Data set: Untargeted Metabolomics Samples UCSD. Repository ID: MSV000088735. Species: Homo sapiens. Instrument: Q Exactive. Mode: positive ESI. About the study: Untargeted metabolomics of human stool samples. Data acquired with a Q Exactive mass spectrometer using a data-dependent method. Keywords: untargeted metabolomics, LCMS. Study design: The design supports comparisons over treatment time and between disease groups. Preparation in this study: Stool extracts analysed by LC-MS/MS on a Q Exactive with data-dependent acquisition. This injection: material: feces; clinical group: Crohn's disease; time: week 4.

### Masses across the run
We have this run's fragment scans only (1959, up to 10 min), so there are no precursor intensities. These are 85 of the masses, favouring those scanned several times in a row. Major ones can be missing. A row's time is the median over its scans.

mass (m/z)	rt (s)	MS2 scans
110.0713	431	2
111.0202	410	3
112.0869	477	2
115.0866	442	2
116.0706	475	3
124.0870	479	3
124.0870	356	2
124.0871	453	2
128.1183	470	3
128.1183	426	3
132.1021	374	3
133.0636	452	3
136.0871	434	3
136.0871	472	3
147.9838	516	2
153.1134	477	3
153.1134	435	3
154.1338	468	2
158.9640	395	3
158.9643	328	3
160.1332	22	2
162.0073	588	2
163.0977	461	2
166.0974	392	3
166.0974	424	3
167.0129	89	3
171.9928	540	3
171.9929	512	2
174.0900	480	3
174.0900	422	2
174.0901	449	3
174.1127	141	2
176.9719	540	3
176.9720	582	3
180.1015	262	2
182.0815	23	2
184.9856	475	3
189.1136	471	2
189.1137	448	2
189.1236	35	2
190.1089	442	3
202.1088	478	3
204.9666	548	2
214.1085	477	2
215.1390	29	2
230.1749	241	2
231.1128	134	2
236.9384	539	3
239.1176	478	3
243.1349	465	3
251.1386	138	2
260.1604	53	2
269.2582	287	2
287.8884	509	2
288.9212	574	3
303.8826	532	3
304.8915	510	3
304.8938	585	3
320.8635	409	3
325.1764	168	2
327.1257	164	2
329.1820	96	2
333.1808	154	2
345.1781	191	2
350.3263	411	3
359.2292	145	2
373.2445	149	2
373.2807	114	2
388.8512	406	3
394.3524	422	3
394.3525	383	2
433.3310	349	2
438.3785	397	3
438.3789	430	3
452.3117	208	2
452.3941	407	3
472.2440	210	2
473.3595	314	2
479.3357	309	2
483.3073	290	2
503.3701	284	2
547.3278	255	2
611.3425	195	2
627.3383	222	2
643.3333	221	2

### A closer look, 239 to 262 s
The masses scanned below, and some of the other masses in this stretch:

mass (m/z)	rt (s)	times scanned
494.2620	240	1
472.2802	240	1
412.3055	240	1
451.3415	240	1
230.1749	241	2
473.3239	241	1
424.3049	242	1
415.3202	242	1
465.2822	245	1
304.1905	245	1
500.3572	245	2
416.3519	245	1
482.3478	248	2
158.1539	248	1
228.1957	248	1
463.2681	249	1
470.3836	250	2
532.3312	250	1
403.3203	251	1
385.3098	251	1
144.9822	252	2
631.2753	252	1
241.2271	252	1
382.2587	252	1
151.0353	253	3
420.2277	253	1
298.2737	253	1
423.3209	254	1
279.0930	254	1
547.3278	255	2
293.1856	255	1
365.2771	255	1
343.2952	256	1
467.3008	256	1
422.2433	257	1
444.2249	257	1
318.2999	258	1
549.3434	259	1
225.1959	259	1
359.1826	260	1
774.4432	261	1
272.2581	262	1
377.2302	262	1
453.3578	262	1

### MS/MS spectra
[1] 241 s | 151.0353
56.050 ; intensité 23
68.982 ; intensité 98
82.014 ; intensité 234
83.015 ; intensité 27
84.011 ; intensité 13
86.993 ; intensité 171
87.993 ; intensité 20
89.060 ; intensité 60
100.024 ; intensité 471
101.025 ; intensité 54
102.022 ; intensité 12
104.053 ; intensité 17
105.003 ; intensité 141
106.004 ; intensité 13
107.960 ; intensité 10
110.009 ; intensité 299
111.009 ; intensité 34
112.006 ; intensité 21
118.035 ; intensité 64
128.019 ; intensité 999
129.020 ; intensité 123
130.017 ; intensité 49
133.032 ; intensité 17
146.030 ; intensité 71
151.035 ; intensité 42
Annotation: Likely magnesium adduct ion: MgC5H7N2O2+.

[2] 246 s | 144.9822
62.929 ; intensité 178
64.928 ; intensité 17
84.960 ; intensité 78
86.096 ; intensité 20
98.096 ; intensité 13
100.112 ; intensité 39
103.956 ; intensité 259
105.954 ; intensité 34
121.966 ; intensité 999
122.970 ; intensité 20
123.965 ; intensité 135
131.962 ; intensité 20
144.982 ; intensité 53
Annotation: Likely inorganic or metal-containing ion.

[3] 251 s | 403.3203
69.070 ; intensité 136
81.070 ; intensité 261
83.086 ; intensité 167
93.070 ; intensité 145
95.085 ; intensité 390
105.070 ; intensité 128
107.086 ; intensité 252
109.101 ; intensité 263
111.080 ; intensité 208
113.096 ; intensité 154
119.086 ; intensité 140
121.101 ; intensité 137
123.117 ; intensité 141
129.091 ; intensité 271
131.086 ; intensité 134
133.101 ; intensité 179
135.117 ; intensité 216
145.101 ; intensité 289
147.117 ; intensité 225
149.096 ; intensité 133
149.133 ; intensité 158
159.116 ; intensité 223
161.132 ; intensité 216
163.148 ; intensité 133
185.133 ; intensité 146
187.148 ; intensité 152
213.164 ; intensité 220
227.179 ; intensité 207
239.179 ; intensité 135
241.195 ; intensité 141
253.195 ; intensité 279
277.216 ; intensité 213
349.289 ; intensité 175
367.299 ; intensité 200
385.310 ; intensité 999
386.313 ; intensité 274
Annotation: C26H43O3+; most likely C26H46O5 as [M+H-2H2O]+. No structure assigned. Likely class: Steroids and steroid derivatives.
Annotated peaks: m/z 69.070 C5H9+; m/z 81.070 C6H9+; m/z 83.086 C6H11+; m/z 93.070 C7H9+; m/z 95.085 C7H11+; m/z 105.070 C8H9+; m/z 107.086 C8H11+; m/z 109.101 C8H13+; m/z 111.080 C7H11O+; m/z 113.096 C7H13O+; m/z 119.086 C9H11+; m/z 121.101 C9H13+; m/z 123.117 C9H15+; m/z 129.091 C7H13O2+; m/z 131.086 C10H11+; m/z 133.101 C10H13+; m/z 135.117 C10H15+; m/z 145.101 C11H13+; m/z 147.117 C11H15+; m/z 149.096 C10H13O+; m/z 149.133 C11H17+; m/z 159.116 C12H15+; m/z 161.132 C12H17+; m/z 163.148 C12H19+; m/z 185.133 C14H17+; m/z 187.148 C14H19+; m/z 213.164 C16H21+; m/z 227.179 C17H23+; m/z 241.195 C18H25+; m/z 277.216 C18H29O2+; m/z 349.289 C26H37+ loss of 3 H2O; m/z 367.299 C26H39O+ loss of 2 H2O; m/z 385.310 C26H41O2+ loss of H2O
Chance of each structure for C26H46O5 [M+H-2H2O]+: CC(O)C(O)CCC(C)C1CCC2C3C(O)CC4CC(O)CCC4(C)C3CC(O)C12C 19%; CC(CCC(O)CCO)C1CCC2C3C(O)CC4CC(O)CCC4(C)C3CC(O)C12C 13%; other 68%

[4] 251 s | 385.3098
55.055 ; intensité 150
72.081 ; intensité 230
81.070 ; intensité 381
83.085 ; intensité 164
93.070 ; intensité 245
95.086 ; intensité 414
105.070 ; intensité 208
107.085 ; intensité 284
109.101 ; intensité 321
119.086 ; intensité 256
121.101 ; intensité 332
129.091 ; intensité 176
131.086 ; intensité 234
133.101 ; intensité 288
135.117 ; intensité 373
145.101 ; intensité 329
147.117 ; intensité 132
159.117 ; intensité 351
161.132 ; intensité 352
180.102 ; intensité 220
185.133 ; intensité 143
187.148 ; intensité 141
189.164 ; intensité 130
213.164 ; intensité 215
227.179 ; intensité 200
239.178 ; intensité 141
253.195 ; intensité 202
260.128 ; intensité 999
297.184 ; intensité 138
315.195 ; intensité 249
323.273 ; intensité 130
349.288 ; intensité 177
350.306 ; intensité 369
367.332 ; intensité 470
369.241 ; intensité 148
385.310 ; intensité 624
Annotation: Ion formula C26H41O2+; adduct and structure open. Likely class: Steroids and steroid derivatives.
Annotated peaks: m/z 55.055 C4H7+; m/z 81.070 C6H9+; m/z 83.085 C6H11+; m/z 93.070 C7H9+; m/z 95.086 C7H11+; m/z 105.070 C8H9+; m/z 107.085 C8H11+; m/z 109.101 C8H13+; m/z 119.086 C9H11+; m/z 121.101 C9H13+; m/z 129.091 C7H13O2+; m/z 131.086 C10H11+; m/z 133.101 C10H13+; m/z 135.117 C10H15+; m/z 145.101 C11H13+; m/z 147.117 C11H15+; m/z 159.117 C12H15+; m/z 161.132 C12H17+; m/z 185.133 C14H17+; m/z 187.148 C14H19+; m/z 189.164 C14H21+; m/z 213.164 C16H21+; m/z 227.179 C17H23+; m/z 253.195 C19H25+; m/z 323.273 C24H35+ loss of C2H6O2; m/z 349.288 C26H37+ loss of 2 H2O; m/z 385.310 precursor

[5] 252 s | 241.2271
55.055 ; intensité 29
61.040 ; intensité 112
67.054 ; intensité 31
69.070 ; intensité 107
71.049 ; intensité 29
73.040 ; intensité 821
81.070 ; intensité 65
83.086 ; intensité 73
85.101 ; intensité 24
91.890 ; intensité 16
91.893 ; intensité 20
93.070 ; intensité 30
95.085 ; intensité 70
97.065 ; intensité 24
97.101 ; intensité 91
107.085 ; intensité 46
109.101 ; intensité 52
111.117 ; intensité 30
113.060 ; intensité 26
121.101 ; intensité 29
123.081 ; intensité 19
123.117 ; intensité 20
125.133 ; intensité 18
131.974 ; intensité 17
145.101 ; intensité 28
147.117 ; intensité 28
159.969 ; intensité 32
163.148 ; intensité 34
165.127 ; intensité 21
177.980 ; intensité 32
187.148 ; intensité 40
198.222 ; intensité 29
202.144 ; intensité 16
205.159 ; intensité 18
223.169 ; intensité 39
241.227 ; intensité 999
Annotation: C14H29N2O+; most likely C14H28N2O as [M+H]+. No structure assigned.
Annotated peaks: m/z 69.070 C5H9+; m/z 73.040 C2H5N2O+; m/z 81.070 C6H9+; m/z 83.086 C6H11+; m/z 95.085 C7H11+; m/z 97.101 C7H13+; m/z 107.085 C8H11+; m/z 109.101 C8H13+; m/z 163.148 C12H19+; m/z 241.227 precursor
Chance of each structure for C14H28N2O [M+H]+: 5,5-dipentyl-1,3-diazinan-2-one, CCCCCC1(CCCCC)CNC(=O)NC1 8%; 4-undecylimidazolidin-2-one, CCCCCCCCCCCC1CNC(=O)N1 8%; other 84%

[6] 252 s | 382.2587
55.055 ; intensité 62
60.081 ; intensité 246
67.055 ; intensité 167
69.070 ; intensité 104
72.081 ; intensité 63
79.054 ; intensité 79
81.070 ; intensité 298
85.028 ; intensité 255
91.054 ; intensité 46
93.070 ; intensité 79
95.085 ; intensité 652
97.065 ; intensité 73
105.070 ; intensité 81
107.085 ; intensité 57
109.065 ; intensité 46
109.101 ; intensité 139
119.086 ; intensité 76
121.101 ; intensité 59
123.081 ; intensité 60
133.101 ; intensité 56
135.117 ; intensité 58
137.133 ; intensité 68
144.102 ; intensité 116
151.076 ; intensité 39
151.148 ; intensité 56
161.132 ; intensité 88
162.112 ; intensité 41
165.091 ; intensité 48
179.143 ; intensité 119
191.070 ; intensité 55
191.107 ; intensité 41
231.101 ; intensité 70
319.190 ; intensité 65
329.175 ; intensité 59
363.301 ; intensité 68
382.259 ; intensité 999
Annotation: C21H36NO5+; most likely C21H35NO5 as [M+H]+. No structure assigned.
Annotated peaks: m/z 55.055 C4H7+; m/z 60.081 C3H10N+; m/z 67.055 C5H7+; m/z 69.070 C5H9+; m/z 72.081 C4H10N+; m/z 79.054 C6H7+; m/z 81.070 C6H9+; m/z 85.028 C4H5O2+; m/z 91.054 C7H7+; m/z 93.070 C7H9+; m/z 95.085 C7H11+; m/z 97.065 C6H9O+; m/z 105.070 C8H9+; m/z 107.085 C8H11+; m/z 109.065 C7H9O+; m/z 109.101 C8H13+; m/z 119.086 C9H11+; m/z 121.101 C9H13+; m/z 123.081 C8H11O+; m/z 133.101 C10H13+; m/z 135.117 C10H15+; m/z 137.133 C10H17+; m/z 144.102 C7H14NO2+; m/z 151.076 C9H11O2+; m/z 151.148 C11H19+; m/z 161.132 C12H17+; m/z 162.112 C7H16NO3+; m/z 165.091 C10H13O2+; m/z 179.143 C12H19O+; m/z 191.070 C11H11O3+; m/z 191.107 C12H15O2+; m/z 319.190 C19H27O4+; m/z 382.259 precursor

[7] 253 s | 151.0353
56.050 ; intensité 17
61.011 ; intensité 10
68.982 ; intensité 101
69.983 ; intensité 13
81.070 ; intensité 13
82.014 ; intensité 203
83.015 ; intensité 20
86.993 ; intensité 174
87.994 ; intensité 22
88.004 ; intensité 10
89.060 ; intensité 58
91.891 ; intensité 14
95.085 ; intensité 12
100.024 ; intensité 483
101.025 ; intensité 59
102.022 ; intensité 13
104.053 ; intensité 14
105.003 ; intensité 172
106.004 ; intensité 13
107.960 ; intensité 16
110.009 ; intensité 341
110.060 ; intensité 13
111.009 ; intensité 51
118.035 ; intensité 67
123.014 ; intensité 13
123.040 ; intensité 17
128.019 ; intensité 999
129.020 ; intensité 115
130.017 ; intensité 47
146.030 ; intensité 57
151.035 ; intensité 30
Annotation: Likely magnesium adduct ion: MgC5H7N2O2+.

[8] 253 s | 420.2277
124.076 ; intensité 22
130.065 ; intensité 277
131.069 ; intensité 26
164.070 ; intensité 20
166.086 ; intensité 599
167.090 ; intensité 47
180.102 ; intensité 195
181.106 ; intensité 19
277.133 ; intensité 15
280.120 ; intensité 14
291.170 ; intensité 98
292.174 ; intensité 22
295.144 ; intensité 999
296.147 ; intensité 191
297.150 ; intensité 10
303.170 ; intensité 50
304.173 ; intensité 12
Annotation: Tentative composition C25H30N3O3+.
Annotated peaks: m/z 130.065 C9H8N+; m/z 166.086 C9H12NO2+; m/z 180.102 C10H14NO2+; m/z 291.170 C16H23N2O3+; m/z 295.144 C18H19N2O2+; m/z 303.170 C17H23N2O3+

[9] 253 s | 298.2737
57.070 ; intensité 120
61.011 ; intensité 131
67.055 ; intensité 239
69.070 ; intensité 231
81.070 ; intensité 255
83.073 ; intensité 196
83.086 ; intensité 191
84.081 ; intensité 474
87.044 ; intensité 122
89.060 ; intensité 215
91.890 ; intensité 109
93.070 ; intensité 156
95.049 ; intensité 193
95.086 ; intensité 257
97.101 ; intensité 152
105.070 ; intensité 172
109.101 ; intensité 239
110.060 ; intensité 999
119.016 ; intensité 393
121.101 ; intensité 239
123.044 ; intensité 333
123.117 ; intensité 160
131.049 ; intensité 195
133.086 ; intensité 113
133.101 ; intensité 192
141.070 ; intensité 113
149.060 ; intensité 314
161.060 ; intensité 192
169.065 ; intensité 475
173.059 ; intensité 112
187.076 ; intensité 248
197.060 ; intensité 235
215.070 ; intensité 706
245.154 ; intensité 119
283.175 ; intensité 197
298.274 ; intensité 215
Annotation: Tentative composition C18H36NO2+.
Annotated peaks: m/z 57.070 C4H9+; m/z 67.055 C5H7+; m/z 69.070 C5H9+; m/z 81.070 C6H9+; m/z 83.086 C6H11+; m/z 84.081 C5H10N+; m/z 87.044 C4H7O2+; m/z 93.070 C7H9+; m/z 95.049 C6H7O+; m/z 95.086 C7H11+; m/z 97.101 C7H13+; m/z 105.070 C8H9+; m/z 109.101 C8H13+; m/z 110.060 C6H8NO+; m/z 121.101 C9H13+; m/z 123.117 C9H15+; m/z 133.101 C10H13+; m/z 298.274 precursor

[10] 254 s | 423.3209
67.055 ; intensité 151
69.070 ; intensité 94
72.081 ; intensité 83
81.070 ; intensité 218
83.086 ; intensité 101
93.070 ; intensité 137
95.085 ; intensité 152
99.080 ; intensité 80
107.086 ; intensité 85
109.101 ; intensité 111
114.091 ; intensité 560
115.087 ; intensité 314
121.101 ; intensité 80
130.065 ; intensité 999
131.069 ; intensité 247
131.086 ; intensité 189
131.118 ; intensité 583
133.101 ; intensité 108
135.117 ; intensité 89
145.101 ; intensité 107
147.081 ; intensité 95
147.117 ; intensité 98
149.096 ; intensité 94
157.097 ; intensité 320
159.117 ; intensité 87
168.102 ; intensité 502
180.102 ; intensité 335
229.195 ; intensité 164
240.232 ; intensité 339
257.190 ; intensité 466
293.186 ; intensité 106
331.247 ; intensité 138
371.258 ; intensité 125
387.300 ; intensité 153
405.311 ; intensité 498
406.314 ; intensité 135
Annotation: C24H43N2O4+; most likely C24H42N2O4 as [M+H]+. No structure assigned. A better scan would help confirm this.
Annotated peaks: m/z 67.055 C5H7+; m/z 69.070 C5H9+; m/z 72.081 C4H10N+; m/z 81.070 C6H9+; m/z 83.086 C6H11+; m/z 93.070 C7H9+; m/z 95.085 C7H11+; m/z 99.080 C6H11O+; m/z 107.086 C8H11+; m/z 109.101 C8H13+; m/z 114.091 C6H12NO+; m/z 115.087 C5H11N2O+; m/z 121.101 C9H13+; m/z 130.065 C9H8N+; m/z 131.086 C10H11+; m/z 131.118 C6H15N2O+; m/z 133.101 C10H13+; m/z 135.117 C10H15+; m/z 145.101 C11H13+; m/z 147.081 C10H11O+; m/z 147.117 C11H15+; m/z 149.096 C10H13O+; m/z 157.097 C7H13N2O2+; m/z 159.117 C12H15+; m/z 168.102 C9H14NO2+; m/z 180.102 C10H14NO2+; m/z 229.195 C17H25+; m/z 240.232 C15H30NO+; m/z 293.186 C16H25N2O3+; m/z 387.300 C24H39N2O2+ loss of 2 H2O; m/z 405.311 C24H41N2O3+ loss of H2O

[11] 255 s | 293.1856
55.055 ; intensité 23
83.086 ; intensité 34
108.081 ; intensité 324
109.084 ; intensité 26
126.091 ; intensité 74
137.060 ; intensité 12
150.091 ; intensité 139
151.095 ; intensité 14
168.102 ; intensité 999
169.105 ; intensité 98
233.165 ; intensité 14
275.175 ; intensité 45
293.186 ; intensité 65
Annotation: Ion formula C16H25N2O3+; adduct and structure open.
Annotated peaks: m/z 108.081 C7H10N+; m/z 126.091 C7H12NO+; m/z 150.091 C9H12NO+; m/z 168.102 C9H14NO2+; m/z 275.175 C16H23N2O2+ loss of H2O; m/z 293.186 precursor

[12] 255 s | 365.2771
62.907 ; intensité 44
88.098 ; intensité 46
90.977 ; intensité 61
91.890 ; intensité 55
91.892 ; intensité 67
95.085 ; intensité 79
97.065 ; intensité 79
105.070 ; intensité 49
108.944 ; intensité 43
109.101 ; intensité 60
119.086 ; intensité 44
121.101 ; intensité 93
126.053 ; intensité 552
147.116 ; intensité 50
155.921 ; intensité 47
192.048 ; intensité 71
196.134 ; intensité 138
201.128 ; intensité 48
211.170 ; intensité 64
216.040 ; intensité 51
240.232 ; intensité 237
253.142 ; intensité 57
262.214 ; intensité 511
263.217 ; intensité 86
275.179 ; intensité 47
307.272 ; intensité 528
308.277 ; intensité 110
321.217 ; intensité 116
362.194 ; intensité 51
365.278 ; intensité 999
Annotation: Likely Lauramidopropyl betaine, CCCCCCCCCCCC(=O)NCCC[N+](C)(C)CC(=O)[O-] or a close isomer (C19H38N2O3, [M+Na]+).
Annotated peaks: m/z 95.085 C7H11+; m/z 97.065 C6H9O+; m/z 105.070 C8H9+; m/z 109.101 C8H13+; m/z 119.086 C9H11+; m/z 121.101 C9H13+; m/z 126.053 C4H9NNaO2+; m/z 147.116 C11H15+; m/z 196.134 C11H18NO2+; m/z 211.170 C13H23O2+; m/z 240.232 C15H30NO+; m/z 262.214 C15H29NNaO+; m/z 307.272 C17H36N2NaO+ loss of C2H2O2; m/z 365.278 precursor

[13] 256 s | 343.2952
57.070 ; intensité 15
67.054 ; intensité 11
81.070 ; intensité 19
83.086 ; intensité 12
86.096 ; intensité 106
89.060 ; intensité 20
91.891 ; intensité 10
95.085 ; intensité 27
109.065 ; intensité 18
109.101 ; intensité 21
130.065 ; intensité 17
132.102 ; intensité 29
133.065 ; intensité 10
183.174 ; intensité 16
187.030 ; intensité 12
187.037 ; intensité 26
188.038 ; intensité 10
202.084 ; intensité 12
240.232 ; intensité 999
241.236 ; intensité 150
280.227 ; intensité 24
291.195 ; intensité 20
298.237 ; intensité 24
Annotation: Elutes with scan 12, and the two masses fit one molecule, C19H38N2O3, as [M+Na]+ there and [M+H]+ here. The ion is then C19H39N2O3+.
Annotated peaks: m/z 86.096 C5H12N+; m/z 240.232 C15H30NO+

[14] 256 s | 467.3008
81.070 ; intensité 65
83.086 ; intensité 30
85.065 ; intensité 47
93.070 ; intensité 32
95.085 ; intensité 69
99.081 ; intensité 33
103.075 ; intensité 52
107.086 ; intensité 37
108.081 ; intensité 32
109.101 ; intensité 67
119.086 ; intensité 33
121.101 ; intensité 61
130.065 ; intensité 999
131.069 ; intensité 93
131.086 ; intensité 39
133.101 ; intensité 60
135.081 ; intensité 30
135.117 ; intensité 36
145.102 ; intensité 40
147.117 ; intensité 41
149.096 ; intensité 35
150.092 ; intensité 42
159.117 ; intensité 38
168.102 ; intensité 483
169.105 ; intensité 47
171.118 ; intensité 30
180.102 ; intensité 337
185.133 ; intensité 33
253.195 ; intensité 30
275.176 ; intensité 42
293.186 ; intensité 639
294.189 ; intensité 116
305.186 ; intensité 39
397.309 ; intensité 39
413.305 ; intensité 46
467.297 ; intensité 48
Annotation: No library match. Ranked ion formulas (unconfirmed): C27H39N4O3+, score 0.16. Fragments with one fitting formula: 133.101 C10H13+, 130.065 C9H8N+, 121.101 C9H13+, 109.101 C8H13+, 103.075 C5H11O2+, 95.085 C7H11+, 81.070 C6H9+.

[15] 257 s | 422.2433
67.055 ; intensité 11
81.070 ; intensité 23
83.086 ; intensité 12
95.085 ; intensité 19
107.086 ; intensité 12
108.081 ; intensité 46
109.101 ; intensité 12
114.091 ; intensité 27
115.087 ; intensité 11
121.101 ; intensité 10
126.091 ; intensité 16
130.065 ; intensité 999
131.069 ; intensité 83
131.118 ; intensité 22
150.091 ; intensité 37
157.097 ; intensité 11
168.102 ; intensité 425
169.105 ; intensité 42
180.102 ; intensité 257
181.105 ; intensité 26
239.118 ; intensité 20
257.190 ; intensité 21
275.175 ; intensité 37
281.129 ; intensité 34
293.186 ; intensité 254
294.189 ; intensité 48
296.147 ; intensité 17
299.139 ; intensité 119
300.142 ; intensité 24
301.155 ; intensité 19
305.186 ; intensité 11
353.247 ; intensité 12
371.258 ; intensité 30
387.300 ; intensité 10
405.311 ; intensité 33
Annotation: C25H32N3O3+; most likely C25H31N3O3 as [M+H]+. No structure assigned.
Annotated peaks: m/z 108.081 C7H10N+; m/z 130.065 C9H8N+; m/z 168.102 C9H14NO2+; m/z 180.102 C10H14NO2+; m/z 293.186 C16H25N2O3+; m/z 299.139 C17H19N2O3+

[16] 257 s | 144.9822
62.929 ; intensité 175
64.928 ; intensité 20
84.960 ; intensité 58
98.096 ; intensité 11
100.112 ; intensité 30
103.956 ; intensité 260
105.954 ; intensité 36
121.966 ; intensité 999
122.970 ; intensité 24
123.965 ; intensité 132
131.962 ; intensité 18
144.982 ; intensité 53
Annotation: Likely inorganic or metal-containing ion.

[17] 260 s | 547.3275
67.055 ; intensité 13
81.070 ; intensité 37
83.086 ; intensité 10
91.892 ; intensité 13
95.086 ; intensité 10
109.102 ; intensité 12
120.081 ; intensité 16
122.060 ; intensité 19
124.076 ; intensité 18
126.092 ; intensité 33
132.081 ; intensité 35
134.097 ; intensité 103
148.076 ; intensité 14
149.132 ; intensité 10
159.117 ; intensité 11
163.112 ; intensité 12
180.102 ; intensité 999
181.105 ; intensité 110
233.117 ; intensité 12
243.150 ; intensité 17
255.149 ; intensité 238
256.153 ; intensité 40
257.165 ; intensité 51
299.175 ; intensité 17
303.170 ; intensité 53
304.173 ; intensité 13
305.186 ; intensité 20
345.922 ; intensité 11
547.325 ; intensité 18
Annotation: Tentative composition C32H43N4O4+.
Annotated peaks: m/z 134.097 C9H12N+; m/z 180.102 C10H14NO2+; m/z 255.149 C16H19N2O+; m/z 257.165 C16H21N2O+; m/z 303.170 C17H23N2O3+; m/z 547.325 precursor

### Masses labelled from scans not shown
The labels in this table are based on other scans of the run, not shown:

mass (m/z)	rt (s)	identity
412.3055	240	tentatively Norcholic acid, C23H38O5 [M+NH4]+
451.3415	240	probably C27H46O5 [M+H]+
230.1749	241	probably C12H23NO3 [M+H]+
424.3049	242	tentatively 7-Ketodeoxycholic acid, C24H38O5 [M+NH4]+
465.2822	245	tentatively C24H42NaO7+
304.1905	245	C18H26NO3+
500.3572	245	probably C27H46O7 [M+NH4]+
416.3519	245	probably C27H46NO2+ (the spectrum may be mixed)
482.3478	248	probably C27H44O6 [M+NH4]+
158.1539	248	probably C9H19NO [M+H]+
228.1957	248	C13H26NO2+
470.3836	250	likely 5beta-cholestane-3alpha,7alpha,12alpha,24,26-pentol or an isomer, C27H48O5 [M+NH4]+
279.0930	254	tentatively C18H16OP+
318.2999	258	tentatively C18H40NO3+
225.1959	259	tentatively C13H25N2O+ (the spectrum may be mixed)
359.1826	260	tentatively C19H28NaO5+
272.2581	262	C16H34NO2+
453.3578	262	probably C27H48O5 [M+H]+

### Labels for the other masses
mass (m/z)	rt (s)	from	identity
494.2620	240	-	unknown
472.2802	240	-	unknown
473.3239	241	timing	probably [M+Na]+ of the molecule that gives 451.3415 (C27H46O5)
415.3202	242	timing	probably [M+H-2H2O]+ of the molecule that gives 451.3415 (C27H46O5)
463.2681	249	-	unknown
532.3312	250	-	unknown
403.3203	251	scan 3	probably C26H46O5 [M+H-2H2O]+
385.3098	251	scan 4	C26H41O2+
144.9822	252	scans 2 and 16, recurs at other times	probably an inorganic or metal-containing ion (perhaps background, or a peak's tail)
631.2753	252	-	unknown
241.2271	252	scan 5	probably C14H28N2O [M+H]+
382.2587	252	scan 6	probably C21H35NO5 [M+H]+
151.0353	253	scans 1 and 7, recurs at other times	probably a magnesium adduct ion (perhaps background, or a peak's tail)
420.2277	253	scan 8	tentatively C25H30N3O3+
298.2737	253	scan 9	tentatively C18H36NO2+
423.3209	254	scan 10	probably C24H42N2O4 [M+H]+
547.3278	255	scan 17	tentatively C32H43N4O4+
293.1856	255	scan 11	C16H25N2O3+
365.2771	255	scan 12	likely Lauramidopropyl betaine or an isomer, C19H38N2O3 [M+Na]+, usually a lab contaminant
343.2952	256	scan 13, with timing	probably [M+H]+ of the molecule that gives 365.2771 (likely Lauramidopropyl betaine or an isomer), usually a lab contaminant
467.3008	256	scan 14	unknown
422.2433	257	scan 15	probably C25H31N3O3 [M+H]+
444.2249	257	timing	probably [M+Na]+ of the molecule that gives 422.2433 (C25H31N3O3)
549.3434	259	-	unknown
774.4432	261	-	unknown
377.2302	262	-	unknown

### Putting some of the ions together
- At 240 s, 3 masses probably come from one molecule, C27H46O5: 451.3415 [M+H]+, 473.3239 [M+Na]+ and 415.3202 [M+H-2H2O]+.
- At 255 s, 2 masses probably come from one molecule, likely Lauramidopropyl betaine or an isomer (C19H38N2O3), usually a lab contaminant: 365.2771 [M+Na]+ and 343.2952 [M+H]+.
- At 257 s, 2 masses probably come from one molecule, C25H31N3O3: 422.2433 [M+H]+ and 444.2249 [M+Na]+.